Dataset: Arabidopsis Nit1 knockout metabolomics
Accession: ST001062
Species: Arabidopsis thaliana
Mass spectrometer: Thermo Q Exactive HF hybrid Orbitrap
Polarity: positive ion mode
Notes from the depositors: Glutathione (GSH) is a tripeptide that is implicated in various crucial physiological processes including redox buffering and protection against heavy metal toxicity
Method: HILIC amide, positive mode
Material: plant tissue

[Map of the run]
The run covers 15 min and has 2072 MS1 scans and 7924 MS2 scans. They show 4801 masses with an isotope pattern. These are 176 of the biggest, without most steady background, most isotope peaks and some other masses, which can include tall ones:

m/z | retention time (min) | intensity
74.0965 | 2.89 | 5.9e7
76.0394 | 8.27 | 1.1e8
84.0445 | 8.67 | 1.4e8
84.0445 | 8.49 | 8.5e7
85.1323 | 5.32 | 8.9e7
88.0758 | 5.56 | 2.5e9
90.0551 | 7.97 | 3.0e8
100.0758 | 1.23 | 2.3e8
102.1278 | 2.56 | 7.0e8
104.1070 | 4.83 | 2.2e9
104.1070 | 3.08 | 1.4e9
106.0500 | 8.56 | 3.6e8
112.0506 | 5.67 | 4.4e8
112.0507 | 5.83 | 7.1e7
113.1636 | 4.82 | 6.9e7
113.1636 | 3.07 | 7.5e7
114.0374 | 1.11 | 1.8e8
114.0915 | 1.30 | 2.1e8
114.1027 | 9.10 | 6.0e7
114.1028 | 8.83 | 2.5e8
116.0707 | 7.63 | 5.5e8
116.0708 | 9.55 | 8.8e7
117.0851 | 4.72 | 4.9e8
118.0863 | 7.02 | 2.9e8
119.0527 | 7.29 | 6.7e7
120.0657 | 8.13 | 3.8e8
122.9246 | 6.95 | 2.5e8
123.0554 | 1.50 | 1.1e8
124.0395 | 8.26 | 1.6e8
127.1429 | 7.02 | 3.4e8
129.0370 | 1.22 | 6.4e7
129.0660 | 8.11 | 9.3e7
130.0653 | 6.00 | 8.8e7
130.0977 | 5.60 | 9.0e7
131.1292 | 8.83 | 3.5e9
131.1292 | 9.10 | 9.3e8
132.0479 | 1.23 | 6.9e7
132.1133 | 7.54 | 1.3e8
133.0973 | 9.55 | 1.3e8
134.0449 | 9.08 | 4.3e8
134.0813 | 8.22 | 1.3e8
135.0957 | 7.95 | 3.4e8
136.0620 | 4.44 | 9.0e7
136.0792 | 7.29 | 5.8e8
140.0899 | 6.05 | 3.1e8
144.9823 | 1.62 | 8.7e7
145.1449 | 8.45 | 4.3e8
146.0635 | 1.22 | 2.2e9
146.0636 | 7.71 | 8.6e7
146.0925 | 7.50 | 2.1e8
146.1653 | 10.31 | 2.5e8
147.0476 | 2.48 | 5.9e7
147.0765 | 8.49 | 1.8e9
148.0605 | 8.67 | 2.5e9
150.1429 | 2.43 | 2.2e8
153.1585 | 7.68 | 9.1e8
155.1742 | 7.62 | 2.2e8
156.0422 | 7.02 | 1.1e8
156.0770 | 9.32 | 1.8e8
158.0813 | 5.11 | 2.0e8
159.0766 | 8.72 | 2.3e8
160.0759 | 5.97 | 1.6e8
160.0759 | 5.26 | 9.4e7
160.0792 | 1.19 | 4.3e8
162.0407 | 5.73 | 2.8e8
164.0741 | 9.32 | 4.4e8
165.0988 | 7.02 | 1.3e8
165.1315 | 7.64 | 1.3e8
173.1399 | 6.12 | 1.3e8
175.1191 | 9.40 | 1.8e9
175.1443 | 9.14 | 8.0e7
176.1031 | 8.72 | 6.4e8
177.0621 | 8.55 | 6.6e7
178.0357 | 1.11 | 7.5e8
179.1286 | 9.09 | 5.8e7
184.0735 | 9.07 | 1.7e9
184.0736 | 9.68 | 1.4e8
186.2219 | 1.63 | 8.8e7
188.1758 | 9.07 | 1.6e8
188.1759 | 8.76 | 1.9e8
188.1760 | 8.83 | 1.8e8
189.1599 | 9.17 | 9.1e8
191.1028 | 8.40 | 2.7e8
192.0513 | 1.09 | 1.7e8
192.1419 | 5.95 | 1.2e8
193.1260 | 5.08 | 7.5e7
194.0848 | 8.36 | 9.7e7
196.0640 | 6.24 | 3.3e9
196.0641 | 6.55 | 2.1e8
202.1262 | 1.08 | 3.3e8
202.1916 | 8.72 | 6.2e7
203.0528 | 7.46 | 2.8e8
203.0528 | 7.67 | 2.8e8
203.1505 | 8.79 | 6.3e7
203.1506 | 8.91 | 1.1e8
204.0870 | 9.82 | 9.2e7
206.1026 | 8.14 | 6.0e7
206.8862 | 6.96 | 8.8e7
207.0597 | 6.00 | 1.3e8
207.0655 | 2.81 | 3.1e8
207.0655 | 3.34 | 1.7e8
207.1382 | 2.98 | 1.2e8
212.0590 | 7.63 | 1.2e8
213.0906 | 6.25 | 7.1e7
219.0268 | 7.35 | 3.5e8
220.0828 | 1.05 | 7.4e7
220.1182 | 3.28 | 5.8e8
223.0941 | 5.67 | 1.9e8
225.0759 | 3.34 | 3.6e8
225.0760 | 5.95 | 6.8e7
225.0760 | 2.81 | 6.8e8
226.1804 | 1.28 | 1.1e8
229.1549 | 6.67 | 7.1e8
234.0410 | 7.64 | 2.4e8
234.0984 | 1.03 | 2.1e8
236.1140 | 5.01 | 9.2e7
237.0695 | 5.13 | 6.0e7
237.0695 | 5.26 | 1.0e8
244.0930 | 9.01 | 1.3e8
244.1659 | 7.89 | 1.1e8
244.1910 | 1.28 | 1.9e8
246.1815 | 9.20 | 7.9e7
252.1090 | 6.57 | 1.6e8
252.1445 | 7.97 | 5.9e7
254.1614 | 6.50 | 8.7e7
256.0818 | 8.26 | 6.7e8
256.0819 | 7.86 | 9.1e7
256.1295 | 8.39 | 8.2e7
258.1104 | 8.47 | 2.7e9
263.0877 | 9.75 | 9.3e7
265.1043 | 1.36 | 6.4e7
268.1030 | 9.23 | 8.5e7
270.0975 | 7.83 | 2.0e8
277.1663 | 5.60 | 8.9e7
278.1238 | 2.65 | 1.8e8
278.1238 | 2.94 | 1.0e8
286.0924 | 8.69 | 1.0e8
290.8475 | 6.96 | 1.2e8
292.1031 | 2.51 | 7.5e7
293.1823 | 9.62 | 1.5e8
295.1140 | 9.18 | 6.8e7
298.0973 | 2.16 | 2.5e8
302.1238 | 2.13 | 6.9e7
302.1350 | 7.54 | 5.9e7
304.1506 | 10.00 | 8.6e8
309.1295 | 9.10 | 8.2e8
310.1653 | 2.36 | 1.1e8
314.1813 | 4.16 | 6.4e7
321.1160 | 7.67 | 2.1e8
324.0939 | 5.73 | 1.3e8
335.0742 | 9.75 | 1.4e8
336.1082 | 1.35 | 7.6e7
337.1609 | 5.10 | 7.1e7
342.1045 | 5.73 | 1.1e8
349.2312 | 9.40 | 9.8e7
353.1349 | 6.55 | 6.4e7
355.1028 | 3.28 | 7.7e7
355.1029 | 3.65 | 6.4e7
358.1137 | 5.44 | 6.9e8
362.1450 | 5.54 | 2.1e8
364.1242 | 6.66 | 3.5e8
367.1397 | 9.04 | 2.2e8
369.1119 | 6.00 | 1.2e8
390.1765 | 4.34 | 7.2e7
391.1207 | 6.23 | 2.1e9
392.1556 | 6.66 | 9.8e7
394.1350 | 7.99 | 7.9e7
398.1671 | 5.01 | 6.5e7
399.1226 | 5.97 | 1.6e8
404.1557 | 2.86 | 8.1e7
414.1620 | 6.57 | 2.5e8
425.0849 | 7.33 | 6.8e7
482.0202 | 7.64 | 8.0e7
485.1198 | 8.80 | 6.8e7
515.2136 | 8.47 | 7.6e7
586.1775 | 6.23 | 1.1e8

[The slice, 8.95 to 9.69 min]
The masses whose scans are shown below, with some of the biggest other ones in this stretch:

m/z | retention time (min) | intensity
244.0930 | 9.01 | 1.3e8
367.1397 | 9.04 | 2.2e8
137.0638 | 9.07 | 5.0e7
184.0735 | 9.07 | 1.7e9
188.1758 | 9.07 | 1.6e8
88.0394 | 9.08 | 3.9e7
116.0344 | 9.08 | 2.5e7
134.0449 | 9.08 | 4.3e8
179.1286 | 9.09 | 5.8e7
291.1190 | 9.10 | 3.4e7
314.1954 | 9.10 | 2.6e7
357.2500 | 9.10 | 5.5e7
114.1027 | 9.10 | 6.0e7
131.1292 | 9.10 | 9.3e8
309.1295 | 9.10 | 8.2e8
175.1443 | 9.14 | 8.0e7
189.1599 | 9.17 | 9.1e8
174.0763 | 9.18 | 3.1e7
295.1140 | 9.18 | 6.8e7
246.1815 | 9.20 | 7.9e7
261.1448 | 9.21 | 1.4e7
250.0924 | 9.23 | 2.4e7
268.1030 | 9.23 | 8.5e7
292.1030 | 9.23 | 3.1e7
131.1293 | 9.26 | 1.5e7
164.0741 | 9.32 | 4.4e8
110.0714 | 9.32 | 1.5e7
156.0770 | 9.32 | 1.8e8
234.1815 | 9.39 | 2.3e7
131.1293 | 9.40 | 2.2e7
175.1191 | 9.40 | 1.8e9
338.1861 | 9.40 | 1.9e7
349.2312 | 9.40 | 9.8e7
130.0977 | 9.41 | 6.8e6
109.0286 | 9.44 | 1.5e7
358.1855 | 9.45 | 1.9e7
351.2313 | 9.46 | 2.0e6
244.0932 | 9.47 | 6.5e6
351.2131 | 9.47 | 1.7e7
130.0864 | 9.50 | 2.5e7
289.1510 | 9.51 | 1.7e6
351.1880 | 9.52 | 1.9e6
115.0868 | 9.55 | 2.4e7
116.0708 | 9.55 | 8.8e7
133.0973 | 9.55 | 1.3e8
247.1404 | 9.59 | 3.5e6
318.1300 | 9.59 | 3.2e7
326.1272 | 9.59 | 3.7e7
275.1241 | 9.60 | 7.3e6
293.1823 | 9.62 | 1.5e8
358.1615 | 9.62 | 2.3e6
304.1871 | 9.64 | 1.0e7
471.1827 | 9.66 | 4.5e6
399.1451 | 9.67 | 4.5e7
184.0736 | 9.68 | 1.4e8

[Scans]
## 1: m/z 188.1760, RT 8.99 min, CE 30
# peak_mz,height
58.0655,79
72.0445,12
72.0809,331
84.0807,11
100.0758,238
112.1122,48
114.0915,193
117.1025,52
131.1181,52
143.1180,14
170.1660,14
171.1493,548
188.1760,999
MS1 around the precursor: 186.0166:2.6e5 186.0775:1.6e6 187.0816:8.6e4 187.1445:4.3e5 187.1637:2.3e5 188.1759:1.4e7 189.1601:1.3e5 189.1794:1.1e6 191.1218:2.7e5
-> [M+H]+ of C9H21N3O: N8-Acetylspermidine, CC(=O)NCCCCNCCCN. (p = 0.96).
Possible structures for C9H21N3O [M+H]+ (probability): N8-Acetylspermidine, CC(=O)NCCCCNCCCN: 0.96; not listed: 0.04
Fragment ions: m/z 58.0655 C3H8N+; m/z 72.0809 C4H10N+; m/z 100.0758 C5H10NO+ (*CCCNC(C)=O); m/z 112.1122 C7H14N+; m/z 114.0915 C6H12NO+ (*CCCCNC(C)=O); m/z 117.1025 C5H13N2O+; m/z 131.1181 C6H15N2O+ (*NCCCCNC(C)=O); m/z 171.1493 C9H19N2O+; m/z 188.1760 C9H22N3O+ precursor

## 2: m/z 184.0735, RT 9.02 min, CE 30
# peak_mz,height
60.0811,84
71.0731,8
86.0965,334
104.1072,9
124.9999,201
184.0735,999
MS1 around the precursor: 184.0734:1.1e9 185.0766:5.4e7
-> Composition C5H15NO4P+; not identified further. (p = 1.00).
Fragment ions: m/z 60.0811 C3H10N+; m/z 86.0965 C5H12N+; m/z 124.9999 C2H6O4P+; m/z 184.0735 C5H15NO4P+ precursor

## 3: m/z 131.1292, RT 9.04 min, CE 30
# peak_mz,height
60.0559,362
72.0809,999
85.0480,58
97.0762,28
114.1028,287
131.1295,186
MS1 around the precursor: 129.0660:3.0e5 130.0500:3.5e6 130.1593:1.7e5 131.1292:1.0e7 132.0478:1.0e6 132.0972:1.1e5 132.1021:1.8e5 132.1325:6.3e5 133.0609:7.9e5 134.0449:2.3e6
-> Composition C5H15N4+; not identified further. (p = 1.00).
Fragment ions: m/z 72.0809 C4H10N+; m/z 114.1028 C5H12N3+; m/z 131.1295 C5H15N4+ precursor

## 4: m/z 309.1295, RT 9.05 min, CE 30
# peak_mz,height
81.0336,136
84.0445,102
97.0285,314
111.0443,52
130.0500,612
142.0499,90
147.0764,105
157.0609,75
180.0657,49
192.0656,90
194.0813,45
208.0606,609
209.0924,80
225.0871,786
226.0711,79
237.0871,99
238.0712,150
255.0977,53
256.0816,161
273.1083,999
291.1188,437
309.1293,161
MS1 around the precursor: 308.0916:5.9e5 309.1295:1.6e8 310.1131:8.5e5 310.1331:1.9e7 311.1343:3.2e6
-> C11H21N2O8+; most likely C11H20N2O8 as [M+H]+. No structure assigned. (p = 1.00).
Possible structures for C11H20N2O8 [M+H]+ (probability): NC(=O)CCC(NCC(=O)C(O)C(O)C(O)CO)C(=O)O: 0.45; NC(=O)CCC(NC(C=O)C(O)C(O)C(O)CO)C(=O)O (in silico): 0.03; not listed: 0.52
Fragment ions: m/z 81.0336 C5H5O+; m/z 84.0445 C4H6NO+; m/z 97.0285 C5H5O2+; m/z 111.0443 C6H7O2+; m/z 130.0500 C5H8NO3+; m/z 142.0499 C6H8NO3+; m/z 147.0764 C5H11N2O3+; m/z 157.0609 C6H9N2O3+; m/z 180.0657 C9H10NO3+; m/z 192.0656 C10H10NO3+; m/z 194.0813 C10H12NO3+; m/z 208.0606 C10H10NO4+; m/z 209.0924 C10H13N2O3+; m/z 225.0871 C10H13N2O4+; m/z 226.0711 C10H12NO5+; m/z 237.0871 C11H13N2O4+; m/z 238.0712 C11H12NO5+; m/z 255.0977 C11H15N2O5+; m/z 256.0816 C11H14NO6+; m/z 273.1083 C11H17N2O6+; m/z 291.1188 C11H19N2O7+; m/z 309.1293 C11H21N2O8+ precursor

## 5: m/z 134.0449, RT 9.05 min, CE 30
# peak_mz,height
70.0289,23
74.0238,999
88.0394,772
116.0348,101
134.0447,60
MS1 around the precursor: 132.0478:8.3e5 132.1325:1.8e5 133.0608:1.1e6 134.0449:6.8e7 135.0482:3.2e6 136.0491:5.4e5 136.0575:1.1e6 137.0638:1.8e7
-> [M+H]+ of C4H7NO4: Aspartic acid, NC(CC(=O)O)C(=O)O. (p = 0.97).
Possible structures for C4H7NO4 [M+H]+ (probability): Aspartic acid, NC(CC(=O)O)C(=O)O: 0.97; not listed: 0.03
Fragment ions: m/z 74.0238 C2H4NO2+; m/z 88.0394 C3H6NO2+; m/z 116.0348 C4H6NO3+; m/z 134.0447 C4H8NO4+ precursor

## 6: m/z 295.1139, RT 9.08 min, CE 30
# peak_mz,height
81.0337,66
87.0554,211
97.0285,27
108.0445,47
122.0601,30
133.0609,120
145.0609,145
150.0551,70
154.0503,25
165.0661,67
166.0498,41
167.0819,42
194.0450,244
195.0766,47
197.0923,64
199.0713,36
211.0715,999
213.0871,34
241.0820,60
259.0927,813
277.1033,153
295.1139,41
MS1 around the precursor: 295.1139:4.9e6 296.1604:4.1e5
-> C10H19N2O8+; most likely C10H18N2O8 as [M+H]+. No structure assigned. (p = 0.99).
Possible structures for C10H18N2O8 [M+H]+ (probability): Fructose-asparagine, NC(=O)CC(NCC(=O)C(O)C(O)C(O)CO)C(=O)O: 0.31; NC(=O)CC(NCC1(O)OCC(O)C(O)C1O)C(=O)O: 0.04; NC(=O)CC(NC(C=O)C(O)C(O)C(O)CO)C(=O)O (in silico): 0.04; not listed: 0.61
Fragment ions: m/z 81.0337 C5H5O+; m/z 87.0554 C3H7N2O+; m/z 108.0445 C6H6NO+; m/z 133.0609 C4H9N2O3+; m/z 145.0609 C5H9N2O3+; m/z 150.0551 C8H8NO2+; m/z 165.0661 C8H9N2O2+; m/z 166.0498 C8H8NO3+; m/z 167.0819 C8H11N2O2+; m/z 194.0450 C9H8NO4+; m/z 195.0766 C9H11N2O3+; m/z 197.0923 C9H13N2O3+; m/z 211.0715 C9H11N2O4+; m/z 241.0820 C10H13N2O5+; m/z 259.0927 C10H15N2O6+; m/z 277.1033 C10H17N2O7+; m/z 295.1139 C10H19N2O8+ precursor

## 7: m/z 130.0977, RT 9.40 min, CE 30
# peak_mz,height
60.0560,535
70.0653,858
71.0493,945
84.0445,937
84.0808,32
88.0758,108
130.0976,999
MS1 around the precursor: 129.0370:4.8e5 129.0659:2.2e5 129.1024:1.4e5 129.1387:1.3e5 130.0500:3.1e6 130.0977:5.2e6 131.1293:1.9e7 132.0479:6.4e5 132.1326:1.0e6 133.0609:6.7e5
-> Composition C5H12N3O+; not identified further. Possibly formed in the source. (p = 0.99).
Fragment ions: m/z 70.0653 C4H8N+; m/z 71.0493 C4H7O+; m/z 84.0445 C4H6NO+; m/z 88.0758 C4H10NO+; m/z 130.0976 C5H12N3O+ precursor

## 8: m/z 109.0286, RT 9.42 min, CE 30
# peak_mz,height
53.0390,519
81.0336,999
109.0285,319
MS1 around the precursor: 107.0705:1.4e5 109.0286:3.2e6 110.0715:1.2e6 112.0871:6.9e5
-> Composition C6H5O2+; not identified further. (p = 0.99).
Fragment ions: m/z 53.0390 C4H5+; m/z 81.0336 C5H5O+; m/z 109.0285 C6H5O2+ precursor

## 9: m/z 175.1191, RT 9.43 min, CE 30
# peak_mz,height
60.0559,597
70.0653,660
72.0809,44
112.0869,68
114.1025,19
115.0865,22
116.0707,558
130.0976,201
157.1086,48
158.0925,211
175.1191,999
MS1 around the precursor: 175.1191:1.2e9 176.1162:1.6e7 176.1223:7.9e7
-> Level 2: Arginine | C6H14N4O2 | [M+H]+ | NC(N)=NCCCC(N)C(=O)O.
Fragment ions: m/z 70.0653 C4H8N+; m/z 72.0809 C4H10N+; m/z 112.0869 C5H10N3+; m/z 114.1025 C5H12N3+; m/z 115.0865 C5H11N2O+; m/z 116.0707 C5H10NO2+ (*CCCC(N)C(=O)O); m/z 130.0976 C5H12N3O+; m/z 157.1086 C6H13N4O+; m/z 158.0925 C6H12N3O2+; m/z 175.1191 C6H15N4O2+ precursor

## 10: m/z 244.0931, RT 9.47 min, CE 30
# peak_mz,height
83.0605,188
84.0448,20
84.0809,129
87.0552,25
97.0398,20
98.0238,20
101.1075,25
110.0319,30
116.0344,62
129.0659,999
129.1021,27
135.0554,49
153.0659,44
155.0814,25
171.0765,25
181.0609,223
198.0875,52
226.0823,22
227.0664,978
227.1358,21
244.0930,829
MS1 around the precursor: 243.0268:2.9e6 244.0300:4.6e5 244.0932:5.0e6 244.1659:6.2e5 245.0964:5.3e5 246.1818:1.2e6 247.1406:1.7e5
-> C9H14N3O5+; most likely C9H13N3O5 as [M+H]+. No structure assigned. (p = 0.87).
Possible structures for C9H13N3O5 [M+H]+ (probability): gamma-Glutamyl-beta-cyanoalanine, N#CCC(NC(=O)CCC(N)C(=O)O)C(=O)O: 0.06; N#CCCC(NC(=O)CC(N)C(=O)O)C(=O)O (in silico): 0.06; not listed: 0.88
Fragment ions: m/z 83.0605 C4H7N2+; m/z 84.0809 C5H10N+; m/z 116.0344 C4H6NO3+; m/z 129.0659 C5H9N2O2+; m/z 135.0554 C7H7N2O+; m/z 153.0659 C7H9N2O2+; m/z 181.0609 C8H9N2O3+; m/z 198.0875 C8H12N3O3+; m/z 227.0664 C9H11N2O5+; m/z 244.0930 C9H14N3O5+ precursor

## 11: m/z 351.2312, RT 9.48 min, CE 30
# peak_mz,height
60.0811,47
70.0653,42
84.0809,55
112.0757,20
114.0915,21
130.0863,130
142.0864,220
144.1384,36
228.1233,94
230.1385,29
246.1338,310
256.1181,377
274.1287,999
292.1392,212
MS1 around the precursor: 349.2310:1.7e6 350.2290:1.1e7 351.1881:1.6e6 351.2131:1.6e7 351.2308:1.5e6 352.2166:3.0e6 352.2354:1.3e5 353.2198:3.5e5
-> Best ion formula, uncertain: C15H32N3O6+. What was isolated is the M+1 isotope of that ion. The spectrum may be mixed.

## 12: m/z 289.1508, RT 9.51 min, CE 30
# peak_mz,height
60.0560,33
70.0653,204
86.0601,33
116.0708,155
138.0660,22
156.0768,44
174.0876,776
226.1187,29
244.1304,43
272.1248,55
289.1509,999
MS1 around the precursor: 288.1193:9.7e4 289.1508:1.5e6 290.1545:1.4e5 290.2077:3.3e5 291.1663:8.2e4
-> C11H21N4O5+; most likely C11H20N4O5 as [M+H]+. No structure assigned. (p = 0.96).
Possible structures for C11H20N4O5 [M+H]+ (probability): NC(CCCN=C1NC(=O)C(CC(O)CO)N1)C(=O)O: 0.48; CC1(C(O)CO)NC(=NCCCC(N)C(=O)O)NC1=O: 0.06; not listed: 0.46
Fragment ions: m/z 70.0653 C4H8N+; m/z 86.0601 C4H8NO+; m/z 116.0708 C5H10NO2+; m/z 156.0768 C6H10N3O2+; m/z 174.0876 C6H12N3O3+; m/z 244.1304 C10H18N3O4+; m/z 272.1248 C11H18N3O5+; m/z 289.1509 C11H21N4O5+ precursor

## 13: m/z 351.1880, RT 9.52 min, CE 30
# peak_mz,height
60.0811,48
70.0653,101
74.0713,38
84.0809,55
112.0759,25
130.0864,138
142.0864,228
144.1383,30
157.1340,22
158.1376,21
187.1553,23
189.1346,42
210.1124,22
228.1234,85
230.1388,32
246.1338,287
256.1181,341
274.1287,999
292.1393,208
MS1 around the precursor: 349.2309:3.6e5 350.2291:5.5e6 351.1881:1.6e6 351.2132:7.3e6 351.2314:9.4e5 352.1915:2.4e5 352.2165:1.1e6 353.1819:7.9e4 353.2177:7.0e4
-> Candidate ion formulas, none certain: C13H27N4O7+ 0.80. The first would be C13H26N4O7 as [M+H]+. If C13H27N4O7+: fragment formulas: 292.1393 C12H22NO7+, 274.1287 C12H20NO6+, 256.1181 C12H18NO5+, 246.1338 C11H20NO5+, 228.1234 C11H18NO4+, 189.1346 C7H17N4O2+, 142.0864 C7H12NO2+, 130.0864 C6H12NO2+, 84.0809 C5H10N+, 70.0653 C4H8N+, 60.0811 C3H10N+. The spectrum may be mixed.

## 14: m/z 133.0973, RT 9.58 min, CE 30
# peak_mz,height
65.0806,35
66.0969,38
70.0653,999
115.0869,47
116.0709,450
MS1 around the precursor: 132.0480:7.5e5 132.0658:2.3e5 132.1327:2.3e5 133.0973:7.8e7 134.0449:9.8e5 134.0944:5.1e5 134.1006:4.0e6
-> Composition C5H13N2O2+; not identified further. (p = 1.00). Likely class: Carboxylic acids and derivatives.
Fragment ions: m/z 70.0653 C4H8N+; m/z 115.0869 C5H11N2O+; m/z 116.0709 C5H10NO2+

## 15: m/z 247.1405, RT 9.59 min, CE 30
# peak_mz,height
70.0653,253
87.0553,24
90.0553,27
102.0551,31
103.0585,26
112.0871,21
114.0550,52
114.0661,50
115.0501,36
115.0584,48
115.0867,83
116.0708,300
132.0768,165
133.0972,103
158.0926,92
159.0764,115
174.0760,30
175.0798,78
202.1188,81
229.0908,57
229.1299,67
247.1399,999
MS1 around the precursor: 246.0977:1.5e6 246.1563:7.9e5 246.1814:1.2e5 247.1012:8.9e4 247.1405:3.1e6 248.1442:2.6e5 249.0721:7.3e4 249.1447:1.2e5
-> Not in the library, but it fragments like Targinine (CNC(=N)NCCCC(N)C(=O)O) offset by +58.0055 = +C2H2O2. (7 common, 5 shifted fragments) Ion C9H19N4O4+, neutral C9H18N4O4. The formula is firmer than the structure.
Fragment ions: m/z 70.0653 C4H8N+; m/z 112.0871 C5H10N3+; m/z 115.0501 C4H7N2O2+; m/z 115.0867 C5H11N2O+; m/z 116.0708 C5H10NO2+; m/z 132.0768 C4H10N3O2+; m/z 133.0972 C5H13N2O2+; m/z 158.0926 C6H12N3O2+; m/z 174.0760 C7H12NO4+; m/z 202.1188 C8H16N3O3+; m/z 229.1299 C9H17N4O3+; m/z 247.1399 C9H19N4O4+ precursor

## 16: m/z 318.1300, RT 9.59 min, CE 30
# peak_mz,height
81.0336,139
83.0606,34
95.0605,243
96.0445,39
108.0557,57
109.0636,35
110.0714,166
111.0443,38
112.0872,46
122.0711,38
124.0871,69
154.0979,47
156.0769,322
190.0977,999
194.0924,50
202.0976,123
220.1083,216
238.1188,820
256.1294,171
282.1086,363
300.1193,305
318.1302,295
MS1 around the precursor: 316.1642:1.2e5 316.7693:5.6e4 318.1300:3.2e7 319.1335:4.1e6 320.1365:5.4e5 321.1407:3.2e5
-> C12H20N3O7+; most likely C12H19N3O7 as [M+H]+. No structure assigned. (p = 0.99). Likely class: Carboxylic acids and derivatives.
Possible structures for C12H19N3O7 [M+H]+ (probability): <small>D</small>-Fructose-<small>L</small>-histidine, O=C(O)C(Cc1cnc[nH]1)NCC(=O)C(O)C(O)C(O)CO: 0.20; N-(1-Deoxy-1-fructosyl)histidine, O=C(O)C(Cc1c[nH]cn1)NCC1(O)OC(CO)C(O)C1O: 0.12; O=C(O)C(Cc1cnc[nH]1)NCC1(O)OCC(O)C(O)C1O: 0.05; not listed: 0.63
Fragment ions: m/z 81.0336 C5H5O+; m/z 95.0605 C5H7N2+; m/z 108.0557 C5H6N3+; m/z 110.0714 C5H8N3+; m/z 112.0872 C5H10N3+; m/z 124.0871 C6H10N3+; m/z 154.0979 C7H12N3O+; m/z 156.0769 C6H10N3O2+; m/z 190.0977 C10H12N3O+; m/z 194.0924 C9H12N3O2+; m/z 202.0976 C11H12N3O+; m/z 220.1083 C11H14N3O2+; m/z 238.1188 C11H16N3O3+; m/z 256.1294 C11H18N3O4+; m/z 282.1086 C12H16N3O5+; m/z 300.1193 C12H18N3O6+; m/z 318.1302 C12H20N3O7+ precursor

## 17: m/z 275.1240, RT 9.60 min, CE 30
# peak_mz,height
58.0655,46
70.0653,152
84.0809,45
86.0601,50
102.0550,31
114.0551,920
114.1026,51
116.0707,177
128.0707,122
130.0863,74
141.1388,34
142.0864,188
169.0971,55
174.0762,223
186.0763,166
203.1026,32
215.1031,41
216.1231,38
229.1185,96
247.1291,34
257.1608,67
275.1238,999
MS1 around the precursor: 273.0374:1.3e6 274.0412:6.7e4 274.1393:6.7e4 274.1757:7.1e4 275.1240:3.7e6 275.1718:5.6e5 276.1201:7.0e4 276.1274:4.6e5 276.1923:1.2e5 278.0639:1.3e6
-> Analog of Deoxymugineic acid (DMA) (O=C(O)C(O)CCNC(CCN1CCC1C(=O)O)C(=O)O); mass difference -30.0106, -CH2O. (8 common, 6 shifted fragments) Formula C11H18N2O6, [M+H]+. Treat the relationship as a lead only.
Fragment ions: m/z 70.0653 C4H8N+; m/z 84.0809 C5H10N+; m/z 86.0601 C4H8NO+; m/z 102.0550 C4H8NO2+; m/z 114.0551 C5H8NO2+; m/z 116.0707 C5H10NO2+; m/z 128.0707 C6H10NO2+; m/z 130.0863 C6H12NO2+; m/z 141.1388 C8H17N2+; m/z 142.0864 C7H12NO2+; m/z 169.0971 C8H13N2O2+; m/z 174.0762 C7H12NO4+; m/z 186.0763 C8H12NO4+; m/z 215.1031 C9H15N2O4+; m/z 229.1185 C10H17N2O4+; m/z 275.1238 C11H19N2O6+ precursor

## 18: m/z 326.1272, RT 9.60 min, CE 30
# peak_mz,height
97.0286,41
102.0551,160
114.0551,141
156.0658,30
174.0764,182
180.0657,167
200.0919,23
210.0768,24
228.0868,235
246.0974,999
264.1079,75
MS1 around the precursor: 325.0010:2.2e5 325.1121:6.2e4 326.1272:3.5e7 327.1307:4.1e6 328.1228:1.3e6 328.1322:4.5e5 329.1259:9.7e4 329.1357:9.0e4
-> Composition C12H24NO7S+; not identified further. (p = 0.94).
Fragment ions: m/z 97.0286 C5H5O2+; m/z 102.0551 C4H8NO2+; m/z 114.0551 C5H8NO2+; m/z 174.0764 C7H12NO4+; m/z 180.0657 C9H10NO3+; m/z 228.0868 C10H14NO5+; m/z 246.0974 C10H16NO6+; m/z 264.1079 C10H18NO7+

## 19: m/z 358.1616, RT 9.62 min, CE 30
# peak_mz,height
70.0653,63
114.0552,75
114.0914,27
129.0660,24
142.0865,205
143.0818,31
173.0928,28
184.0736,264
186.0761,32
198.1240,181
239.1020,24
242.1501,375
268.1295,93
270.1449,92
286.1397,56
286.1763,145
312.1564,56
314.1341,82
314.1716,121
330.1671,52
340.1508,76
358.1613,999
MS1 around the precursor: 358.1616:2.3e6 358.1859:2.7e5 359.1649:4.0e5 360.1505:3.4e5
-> Ion C15H24N3O7+; neutral C15H23N3O7, RDBE 6; structure open.
Fragment ions: m/z 70.0653 C4H8N+; m/z 114.0552 C5H8NO2+; m/z 114.0914 C6H12NO+; m/z 129.0660 C5H9N2O2+; m/z 142.0865 C7H12NO2+; m/z 143.0818 C6H11N2O2+; m/z 173.0928 C7H13N2O3+; m/z 198.1240 C9H16N3O2+; m/z 239.1020 C11H15N2O4+; m/z 242.1501 C11H20N3O3+; m/z 268.1295 C12H18N3O4+; m/z 270.1449 C12H20N3O4+; m/z 286.1397 C12H20N3O5+; m/z 286.1763 C13H24N3O4+; m/z 312.1564 C14H22N3O5+; m/z 314.1716 C14H24N3O5+; m/z 330.1671 C14H24N3O6+; m/z 340.1508 C15H22N3O6+; m/z 358.1613 C15H24N3O7+ precursor

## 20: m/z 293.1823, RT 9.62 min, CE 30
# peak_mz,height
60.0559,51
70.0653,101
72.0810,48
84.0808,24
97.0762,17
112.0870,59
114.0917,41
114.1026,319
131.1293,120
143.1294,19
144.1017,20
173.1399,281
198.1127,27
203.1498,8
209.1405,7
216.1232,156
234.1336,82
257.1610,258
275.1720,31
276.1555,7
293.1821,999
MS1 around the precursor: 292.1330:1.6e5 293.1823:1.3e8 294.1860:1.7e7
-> C11H25N4O5+; most likely C11H24N4O5 as [M+H]+. No structure assigned. (p = 0.99).
Possible structures for C11H24N4O5 [M+H]+ (probability): NC(N)=NCCCCNCC(=O)C(O)C(O)C(O)CO (in silico): 0.10; NC(N)=NCCCCNC(C=O)C(O)C(O)C(O)CO (in silico): 0.05; NC(N)=NCCCCNCC1(O)OCC(O)C(O)C1O (in silico): 0.03; not listed: 0.82
Fragment ions: m/z 70.0653 C4H8N+; m/z 72.0810 C4H10N+; m/z 84.0808 C5H10N+; m/z 97.0762 C5H9N2+; m/z 112.0870 C5H10N3+; m/z 114.0917 C6H12NO+; m/z 114.1026 C5H12N3+; m/z 131.1293 C5H15N4+; m/z 143.1294 C6H15N4+; m/z 144.1017 C7H14NO2+; m/z 173.1399 C7H17N4O+; m/z 198.1127 C10H16NO3+; m/z 216.1232 C10H18NO4+; m/z 234.1336 C10H20NO5+; m/z 257.1610 C11H21N4O3+; m/z 275.1720 C11H23N4O4+; m/z 293.1821 C11H25N4O5+ precursor

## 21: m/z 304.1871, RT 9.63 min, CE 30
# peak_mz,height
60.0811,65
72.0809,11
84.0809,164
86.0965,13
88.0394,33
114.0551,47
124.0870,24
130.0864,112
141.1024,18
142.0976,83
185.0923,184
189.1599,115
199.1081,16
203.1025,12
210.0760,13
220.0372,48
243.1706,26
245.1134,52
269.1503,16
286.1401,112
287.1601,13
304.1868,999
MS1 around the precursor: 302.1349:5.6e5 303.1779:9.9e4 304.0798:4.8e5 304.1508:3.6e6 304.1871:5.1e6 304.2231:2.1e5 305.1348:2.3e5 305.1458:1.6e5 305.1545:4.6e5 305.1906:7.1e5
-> Best ion formula, uncertain: C13H26N3O5+. (p = 0.81).
Fragment ions: m/z 60.0811 C3H10N+; m/z 72.0809 C4H10N+; m/z 84.0809 C5H10N+; m/z 86.0965 C5H12N+; m/z 88.0394 C3H6NO2+; m/z 114.0551 C5H8NO2+; m/z 124.0870 C6H10N3+; m/z 130.0864 C6H12NO2+; m/z 141.1024 C7H13N2O+; m/z 142.0976 C6H12N3O+; m/z 185.0923 C8H13N2O3+; m/z 189.1599 C9H21N2O2+; m/z 199.1081 C9H15N2O3+; m/z 203.1025 C8H15N2O4+; m/z 243.1706 C12H23N2O3+; m/z 245.1134 C10H17N2O5+; m/z 269.1503 C13H21N2O4+; m/z 287.1601 C13H23N2O5+; m/z 304.1868 C13H26N3O5+ precursor

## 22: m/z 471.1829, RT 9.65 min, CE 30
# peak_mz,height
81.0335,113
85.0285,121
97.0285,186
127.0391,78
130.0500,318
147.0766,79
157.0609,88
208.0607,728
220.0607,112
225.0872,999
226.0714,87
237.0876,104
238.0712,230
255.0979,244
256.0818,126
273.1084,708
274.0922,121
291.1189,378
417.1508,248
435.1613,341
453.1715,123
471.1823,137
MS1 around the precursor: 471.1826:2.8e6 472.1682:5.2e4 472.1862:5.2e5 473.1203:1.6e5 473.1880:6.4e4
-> C17H31N2O13+; most likely C17H30N2O13 as [M+H]+. No structure assigned. (p = 0.99).
Possible structures for C17H30N2O13 [M+H]+ (probability): NC(=O)CCC(NCC1(O)OCC(O)C(OC2OC(CO)C(O)C(O)C2O)C1O)C(=O)O: 0.05; NC(=O)CCC(NCC(=O)C(O)C(OC1OC(CO)C(O)C(O)C1O)C(O)CO)C(=O)O (in silico): 0.05; not listed: 0.90
Fragment ions: m/z 81.0335 C5H5O+; m/z 85.0285 C4H5O2+; m/z 97.0285 C5H5O2+; m/z 127.0391 C6H7O3+; m/z 130.0500 C5H8NO3+; m/z 147.0766 C5H11N2O3+; m/z 157.0609 C6H9N2O3+; m/z 208.0607 C10H10NO4+; m/z 220.0607 C11H10NO4+; m/z 225.0872 C10H13N2O4+; m/z 226.0714 C10H12NO5+; m/z 237.0876 C11H13N2O4+; m/z 238.0712 C11H12NO5+; m/z 255.0979 C11H15N2O5+; m/z 256.0818 C11H14NO6+; m/z 273.1084 C11H17N2O6+; m/z 274.0922 C11H16NO7+; m/z 291.1189 C11H19N2O7+; m/z 417.1508 C17H25N2O10+; m/z 435.1613 C17H27N2O11+; m/z 453.1715 C17H29N2O12+; m/z 471.1823 C17H31N2O13+ precursor

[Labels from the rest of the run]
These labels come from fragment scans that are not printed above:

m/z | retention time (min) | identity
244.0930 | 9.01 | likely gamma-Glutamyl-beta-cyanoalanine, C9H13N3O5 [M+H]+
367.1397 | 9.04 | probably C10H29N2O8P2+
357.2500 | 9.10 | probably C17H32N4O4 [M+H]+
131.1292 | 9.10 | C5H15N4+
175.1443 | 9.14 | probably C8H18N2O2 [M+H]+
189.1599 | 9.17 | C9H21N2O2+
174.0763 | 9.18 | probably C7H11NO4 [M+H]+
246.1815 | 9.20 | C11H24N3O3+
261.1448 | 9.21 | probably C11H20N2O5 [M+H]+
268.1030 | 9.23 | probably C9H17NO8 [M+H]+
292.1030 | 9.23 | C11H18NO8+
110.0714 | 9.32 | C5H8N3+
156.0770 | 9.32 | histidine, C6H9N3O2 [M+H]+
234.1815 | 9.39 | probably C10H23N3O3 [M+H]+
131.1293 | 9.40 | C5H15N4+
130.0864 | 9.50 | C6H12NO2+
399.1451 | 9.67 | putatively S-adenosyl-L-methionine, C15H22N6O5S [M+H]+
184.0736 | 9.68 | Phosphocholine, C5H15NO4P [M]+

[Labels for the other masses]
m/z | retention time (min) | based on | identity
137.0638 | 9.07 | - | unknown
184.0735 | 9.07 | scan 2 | C5H15NO4P+
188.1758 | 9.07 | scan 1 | N8-Acetylspermidine, C9H21N3O [M+H]+
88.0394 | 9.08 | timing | probably an in-source fragment of the molecule that gives 134.0449 (Aspartic acid)
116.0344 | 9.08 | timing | probably [M+H-H2O]+ of the molecule that gives 134.0449 (Aspartic acid)
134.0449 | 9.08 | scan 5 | Aspartic acid, C4H7NO4 [M+H]+
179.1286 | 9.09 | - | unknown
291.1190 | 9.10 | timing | probably [M+H-H2O]+ of the molecule that gives 309.1295 (C11H20N2O8)
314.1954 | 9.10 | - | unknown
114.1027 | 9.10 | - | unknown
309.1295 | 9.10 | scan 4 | probably C11H20N2O8 [M+H]+
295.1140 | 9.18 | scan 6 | probably C10H18N2O8 [M+H]+
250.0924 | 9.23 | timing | probably [M+H-H2O]+ of the molecule that gives 268.1030 (C9H17NO8)
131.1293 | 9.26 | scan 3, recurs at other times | C5H15N4+ (perhaps background, or a peak's tail)
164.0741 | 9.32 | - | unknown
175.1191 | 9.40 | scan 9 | putatively Arginine, C6H14N4O2 [M+H]+
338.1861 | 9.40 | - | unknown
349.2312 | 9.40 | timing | probably [2M+H]+ of the molecule that gives 175.1191 (putatively Arginine)
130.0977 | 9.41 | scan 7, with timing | C5H12N3O+, probably an in-source fragment of the molecule that gives 175.1191 (putatively Arginine)
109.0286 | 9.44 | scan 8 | C6H5O2+
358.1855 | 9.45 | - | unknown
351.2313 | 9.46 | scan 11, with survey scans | probably an isotope peak of 350.2290
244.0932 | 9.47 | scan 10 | probably C9H13N3O5 [M+H]+
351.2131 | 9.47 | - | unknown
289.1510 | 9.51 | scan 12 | probably C11H20N4O5 [M+H]+
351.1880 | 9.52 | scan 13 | unknown
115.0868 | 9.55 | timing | probably [M+H-H2O]+ of the molecule that gives 133.0973 (C5H12N2O2)
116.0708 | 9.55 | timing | probably [M+H-NH3]+ of the molecule that gives 133.0973 (C5H12N2O2)
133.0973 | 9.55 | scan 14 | C5H13N2O2+, which with 115.0868 and 116.0708 fits [M+H]+ of C5H12N2O2
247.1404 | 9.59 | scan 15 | C9H19N4O4+
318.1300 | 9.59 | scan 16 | probably C12H19N3O7 [M+H]+
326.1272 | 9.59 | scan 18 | C12H24NO7S+
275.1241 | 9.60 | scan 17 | probably C11H18N2O6 [M+H]+
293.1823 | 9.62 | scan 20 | probably C11H24N4O5 [M+H]+
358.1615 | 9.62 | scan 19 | C15H24N3O7+
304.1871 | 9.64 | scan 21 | tentatively C13H26N3O5+
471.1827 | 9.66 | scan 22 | probably C17H30N2O13 [M+H]+

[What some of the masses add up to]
- At 9.08 min, 3 masses probably come from one molecule, Aspartic acid (C4H7NO4): 134.0449 [M+H]+, 116.0344 [M+H-H2O]+ and 88.0394 fragment.
- At 9.10 min, 2 masses probably come from one molecule, C11H20N2O8: 309.1295 [M+H]+ and 291.1190 [M+H-H2O]+.
- At 9.23 min, 2 masses probably come from one molecule, C9H17NO8: 268.1030 [M+H]+ and 250.0924 [M+H-H2O]+.
- At 9.40 min, 3 masses probably come from one molecule, putatively Arginine (C6H14N4O2): 175.1191 [M+H]+, 349.2312 [2M+H]+ and 130.0977 fragment.
- At 9.55 min, 3 masses probably come from one molecule, C5H12N2O2: 133.0973 [M+H]+, 115.0868 [M+H-H2O]+ and 116.0708 [M+H-NH3]+.